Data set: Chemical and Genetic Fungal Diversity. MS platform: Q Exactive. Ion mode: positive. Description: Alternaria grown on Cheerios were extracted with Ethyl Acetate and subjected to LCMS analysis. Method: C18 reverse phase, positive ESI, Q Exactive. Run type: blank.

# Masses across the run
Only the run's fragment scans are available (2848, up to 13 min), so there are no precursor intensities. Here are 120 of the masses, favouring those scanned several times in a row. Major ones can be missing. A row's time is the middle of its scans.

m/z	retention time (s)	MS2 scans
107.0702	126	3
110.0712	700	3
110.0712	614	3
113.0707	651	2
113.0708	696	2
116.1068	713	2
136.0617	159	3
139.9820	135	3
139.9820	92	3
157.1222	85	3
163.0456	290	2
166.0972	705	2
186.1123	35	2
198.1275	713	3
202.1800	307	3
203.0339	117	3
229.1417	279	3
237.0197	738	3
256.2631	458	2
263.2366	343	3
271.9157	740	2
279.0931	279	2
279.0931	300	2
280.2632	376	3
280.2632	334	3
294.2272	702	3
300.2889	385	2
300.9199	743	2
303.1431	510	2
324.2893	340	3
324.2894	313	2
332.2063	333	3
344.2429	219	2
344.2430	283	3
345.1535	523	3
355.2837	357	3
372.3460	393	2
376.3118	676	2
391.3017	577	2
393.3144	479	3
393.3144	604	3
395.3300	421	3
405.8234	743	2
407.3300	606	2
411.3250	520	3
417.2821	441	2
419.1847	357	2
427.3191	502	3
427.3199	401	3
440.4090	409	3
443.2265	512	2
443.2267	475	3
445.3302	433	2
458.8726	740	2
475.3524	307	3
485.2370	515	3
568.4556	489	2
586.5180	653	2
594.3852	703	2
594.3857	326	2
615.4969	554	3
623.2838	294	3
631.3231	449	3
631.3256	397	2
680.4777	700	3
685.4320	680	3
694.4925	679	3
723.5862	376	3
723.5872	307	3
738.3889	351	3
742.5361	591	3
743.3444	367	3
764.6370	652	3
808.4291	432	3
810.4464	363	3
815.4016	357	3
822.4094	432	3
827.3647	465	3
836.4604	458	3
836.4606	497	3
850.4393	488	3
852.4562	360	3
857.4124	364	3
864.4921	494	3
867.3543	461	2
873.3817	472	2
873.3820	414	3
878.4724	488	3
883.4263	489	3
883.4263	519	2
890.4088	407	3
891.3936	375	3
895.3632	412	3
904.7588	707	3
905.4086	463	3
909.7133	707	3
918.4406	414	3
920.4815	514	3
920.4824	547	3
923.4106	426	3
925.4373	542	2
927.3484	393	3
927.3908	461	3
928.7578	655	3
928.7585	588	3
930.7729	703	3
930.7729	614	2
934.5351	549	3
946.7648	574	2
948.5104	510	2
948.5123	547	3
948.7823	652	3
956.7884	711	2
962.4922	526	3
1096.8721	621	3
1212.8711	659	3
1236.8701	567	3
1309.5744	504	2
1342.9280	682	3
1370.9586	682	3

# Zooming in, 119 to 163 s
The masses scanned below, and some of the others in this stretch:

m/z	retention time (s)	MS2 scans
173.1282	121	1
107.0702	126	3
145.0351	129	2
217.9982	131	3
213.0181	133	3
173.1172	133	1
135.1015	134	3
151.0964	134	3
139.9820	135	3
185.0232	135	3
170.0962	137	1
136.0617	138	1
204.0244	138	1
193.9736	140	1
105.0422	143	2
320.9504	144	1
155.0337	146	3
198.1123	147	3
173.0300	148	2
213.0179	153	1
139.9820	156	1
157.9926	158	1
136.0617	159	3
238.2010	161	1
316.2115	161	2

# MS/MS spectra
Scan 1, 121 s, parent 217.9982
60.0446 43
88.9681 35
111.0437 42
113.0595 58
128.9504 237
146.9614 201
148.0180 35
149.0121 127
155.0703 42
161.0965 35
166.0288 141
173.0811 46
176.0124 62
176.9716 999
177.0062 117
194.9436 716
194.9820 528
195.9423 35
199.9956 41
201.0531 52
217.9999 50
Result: Probably not a sample metabolite as such: iron adduct ion, FeC5H10N2O4+. A better scan would help confirm this.

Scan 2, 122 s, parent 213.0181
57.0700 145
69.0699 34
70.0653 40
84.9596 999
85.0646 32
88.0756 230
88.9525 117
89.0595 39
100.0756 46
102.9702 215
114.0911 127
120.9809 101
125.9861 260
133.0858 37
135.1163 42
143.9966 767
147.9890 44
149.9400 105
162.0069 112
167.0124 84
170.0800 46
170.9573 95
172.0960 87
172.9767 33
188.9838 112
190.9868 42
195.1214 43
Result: Probably not a sample metabolite as such: calcium adduct ion, CaC6H9N2O4+.

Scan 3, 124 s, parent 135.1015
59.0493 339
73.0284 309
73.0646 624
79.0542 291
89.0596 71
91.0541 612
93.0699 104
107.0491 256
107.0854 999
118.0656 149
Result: C6H15O3+; most likely C6H14O3 as [M+H]+. No structure assigned.

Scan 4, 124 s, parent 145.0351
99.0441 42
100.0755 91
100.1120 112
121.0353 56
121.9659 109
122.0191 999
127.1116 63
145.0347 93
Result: No confident formula. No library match.

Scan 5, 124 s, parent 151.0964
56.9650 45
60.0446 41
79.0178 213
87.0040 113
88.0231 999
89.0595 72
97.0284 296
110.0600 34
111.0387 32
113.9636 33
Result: Tentative composition C6H15O4+. Some main peaks are unassigned, so the spectrum may be mixed.

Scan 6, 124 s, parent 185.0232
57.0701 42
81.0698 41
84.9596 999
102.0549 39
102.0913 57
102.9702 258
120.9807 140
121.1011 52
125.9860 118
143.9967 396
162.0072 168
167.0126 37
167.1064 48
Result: Probably not a sample metabolite as such: calcium adduct ion, CaC5H9N2O3+.

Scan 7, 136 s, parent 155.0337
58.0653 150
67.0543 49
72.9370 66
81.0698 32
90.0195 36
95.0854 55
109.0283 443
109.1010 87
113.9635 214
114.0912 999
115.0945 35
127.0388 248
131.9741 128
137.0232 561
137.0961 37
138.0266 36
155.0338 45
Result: C7H7O4+; most likely C7H6O4 as [M+H]+. No structure assigned. Some main peaks are unassigned, so the spectrum may be mixed.

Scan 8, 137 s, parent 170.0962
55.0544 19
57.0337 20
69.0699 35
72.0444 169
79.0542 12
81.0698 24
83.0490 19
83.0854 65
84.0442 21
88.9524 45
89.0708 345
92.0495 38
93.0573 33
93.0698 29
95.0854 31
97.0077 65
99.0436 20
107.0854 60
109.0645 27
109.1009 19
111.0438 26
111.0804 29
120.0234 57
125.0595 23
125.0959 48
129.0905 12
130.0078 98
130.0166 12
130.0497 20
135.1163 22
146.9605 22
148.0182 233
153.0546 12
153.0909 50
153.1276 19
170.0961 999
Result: The ion is C12H12N+.

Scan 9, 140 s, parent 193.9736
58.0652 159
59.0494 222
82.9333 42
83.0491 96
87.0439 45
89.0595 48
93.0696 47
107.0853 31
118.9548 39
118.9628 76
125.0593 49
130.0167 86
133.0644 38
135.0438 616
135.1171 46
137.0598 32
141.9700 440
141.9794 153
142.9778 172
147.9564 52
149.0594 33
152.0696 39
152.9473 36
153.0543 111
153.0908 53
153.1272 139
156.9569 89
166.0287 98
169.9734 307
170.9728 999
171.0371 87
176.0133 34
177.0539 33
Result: No confident formula. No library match.

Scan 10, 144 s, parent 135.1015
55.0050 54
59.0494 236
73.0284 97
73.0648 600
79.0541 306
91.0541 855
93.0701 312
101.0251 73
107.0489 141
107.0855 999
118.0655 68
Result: C6H15O3+; most likely C6H14O3 as [M+H]+. No structure assigned.

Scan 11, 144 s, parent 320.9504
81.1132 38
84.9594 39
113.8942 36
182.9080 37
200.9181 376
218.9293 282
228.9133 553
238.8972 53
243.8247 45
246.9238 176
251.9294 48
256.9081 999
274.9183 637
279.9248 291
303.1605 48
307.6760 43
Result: Likely inorganic or metal-containing ion.

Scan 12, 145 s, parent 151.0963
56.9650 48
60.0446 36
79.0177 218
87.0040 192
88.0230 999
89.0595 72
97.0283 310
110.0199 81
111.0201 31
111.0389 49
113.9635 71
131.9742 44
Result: Tentative composition C6H15O4+. Some main peaks are unassigned, so the spectrum may be mixed.

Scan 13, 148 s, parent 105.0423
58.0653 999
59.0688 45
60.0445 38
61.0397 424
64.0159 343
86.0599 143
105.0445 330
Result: No confident formula. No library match.

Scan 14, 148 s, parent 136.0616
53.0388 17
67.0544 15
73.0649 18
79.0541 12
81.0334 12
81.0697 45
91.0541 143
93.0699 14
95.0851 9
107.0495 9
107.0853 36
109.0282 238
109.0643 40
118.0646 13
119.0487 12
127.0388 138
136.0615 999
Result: Tentative composition C5H6N5+.

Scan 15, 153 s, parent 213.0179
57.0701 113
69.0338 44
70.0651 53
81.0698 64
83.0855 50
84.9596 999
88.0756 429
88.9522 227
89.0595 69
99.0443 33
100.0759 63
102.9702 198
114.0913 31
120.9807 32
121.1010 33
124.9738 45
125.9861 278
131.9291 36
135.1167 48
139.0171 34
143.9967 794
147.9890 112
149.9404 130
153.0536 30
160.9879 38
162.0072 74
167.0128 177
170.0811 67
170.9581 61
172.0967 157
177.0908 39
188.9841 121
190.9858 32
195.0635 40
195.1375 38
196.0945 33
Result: Probably not a sample metabolite as such: calcium adduct ion, CaC6H9N2O4+.

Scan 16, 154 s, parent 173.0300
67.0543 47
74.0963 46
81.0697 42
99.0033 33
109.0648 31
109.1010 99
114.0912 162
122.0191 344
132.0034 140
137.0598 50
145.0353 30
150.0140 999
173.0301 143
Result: No confident formula. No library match.

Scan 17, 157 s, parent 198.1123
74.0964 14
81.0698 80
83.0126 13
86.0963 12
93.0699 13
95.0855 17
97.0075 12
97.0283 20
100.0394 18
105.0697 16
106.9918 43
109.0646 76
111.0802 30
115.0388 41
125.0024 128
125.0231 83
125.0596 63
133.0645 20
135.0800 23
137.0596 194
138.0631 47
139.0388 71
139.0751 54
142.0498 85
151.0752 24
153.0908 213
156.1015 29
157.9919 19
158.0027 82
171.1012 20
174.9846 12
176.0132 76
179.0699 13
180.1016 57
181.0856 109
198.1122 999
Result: Tentative composition C10H16NO3+.
Fragment ions: 74.0964 C4H12N+; 81.0698 C6H9+; 83.0126 C4H3O2+; 86.0963 C5H12N+; 93.0699 C7H9+; 95.0855 C7H11+; 97.0283 C5H5O2+; 100.0394 C4H6NO2+ (loss of C6H10O); 105.0697 C8H9+ (loss of C2H7NO3); 109.0646 C7H9O+ (loss of C3H7NO2); 111.0802 C7H11O+ (loss of C3H5NO2); 115.0388 C5H7O3+ (loss of C5H9N); 125.0231 C6H5O3+ (loss of C4H11N); 125.0596 C7H9O2+ (loss of C3H7NO); 133.0645 C9H9O+; 135.0800 C9H11O+ (loss of CH5NO2); 137.0596 C8H9O2+ (loss of C2H7NO); 139.0388 C7H7O3+ (loss of C3H9N); 139.0751 C8H11O2+ (loss of C2H5NO); 142.0498 C6H8NO3+ (loss of C4H8); 151.0752 C9H11O2+ (loss of CH5NO); 153.0908 C9H13O2+ (loss of CH3NO); 156.1015 C8H14NO2+ (loss of C2H2O); 171.1012 C9H15O3+ (loss of HCN); 180.1016 C10H14NO2+ (loss of H2O); 181.0856 C10H13O3+ (loss of NH3); 198.1122 precursor

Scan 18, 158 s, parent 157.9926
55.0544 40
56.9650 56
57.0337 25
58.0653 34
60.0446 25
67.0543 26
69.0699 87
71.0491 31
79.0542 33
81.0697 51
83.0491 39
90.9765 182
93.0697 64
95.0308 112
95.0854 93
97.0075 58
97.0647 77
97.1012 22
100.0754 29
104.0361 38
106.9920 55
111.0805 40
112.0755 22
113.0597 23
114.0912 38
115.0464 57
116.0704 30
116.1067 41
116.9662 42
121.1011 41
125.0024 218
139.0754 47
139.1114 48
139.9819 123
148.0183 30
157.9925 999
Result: Neutral losses: H2O to 139.9819. No confident formula. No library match.

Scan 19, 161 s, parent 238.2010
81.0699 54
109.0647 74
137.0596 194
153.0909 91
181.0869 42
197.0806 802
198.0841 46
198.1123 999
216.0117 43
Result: No confident formula. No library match.

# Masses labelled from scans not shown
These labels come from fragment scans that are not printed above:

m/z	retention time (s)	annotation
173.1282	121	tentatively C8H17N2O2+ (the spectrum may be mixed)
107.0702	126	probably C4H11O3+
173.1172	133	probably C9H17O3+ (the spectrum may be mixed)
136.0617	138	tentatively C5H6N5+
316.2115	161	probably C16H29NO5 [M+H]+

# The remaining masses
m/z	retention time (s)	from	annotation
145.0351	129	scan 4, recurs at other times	unlabelled (perhaps background, or a peak's tail)
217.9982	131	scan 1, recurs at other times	probably an iron adduct ion (perhaps background, or a peak's tail)
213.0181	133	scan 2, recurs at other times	probably a calcium adduct ion (perhaps background, or a peak's tail)
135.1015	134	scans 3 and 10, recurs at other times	probably C6H14O3 [M+H]+ (perhaps background, or a peak's tail)
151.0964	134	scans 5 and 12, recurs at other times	tentatively C6H15O4+ (the spectrum may be mixed) (perhaps background, or a peak's tail)
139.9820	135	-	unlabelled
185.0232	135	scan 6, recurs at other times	probably a calcium adduct ion (perhaps background, or a peak's tail)
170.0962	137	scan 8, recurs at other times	probably C12H12N+ (perhaps background, or a peak's tail)
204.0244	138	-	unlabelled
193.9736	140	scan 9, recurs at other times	unlabelled (perhaps background, or a peak's tail)
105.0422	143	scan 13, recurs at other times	unlabelled (perhaps background, or a peak's tail)
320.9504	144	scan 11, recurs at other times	probably an inorganic or metal-containing ion (perhaps background, or a peak's tail)
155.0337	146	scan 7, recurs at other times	probably C7H6O4 [M+H]+ (the spectrum may be mixed) (perhaps background, or a peak's tail)
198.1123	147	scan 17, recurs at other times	tentatively C10H16NO3+ (perhaps background, or a peak's tail)
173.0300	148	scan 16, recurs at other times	unlabelled (perhaps background, or a peak's tail)
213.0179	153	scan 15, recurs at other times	probably a calcium adduct ion (perhaps background, or a peak's tail)
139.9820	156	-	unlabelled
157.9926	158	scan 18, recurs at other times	unlabelled (perhaps background, or a peak's tail)
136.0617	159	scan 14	tentatively C5H6N5+
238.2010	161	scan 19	unlabelled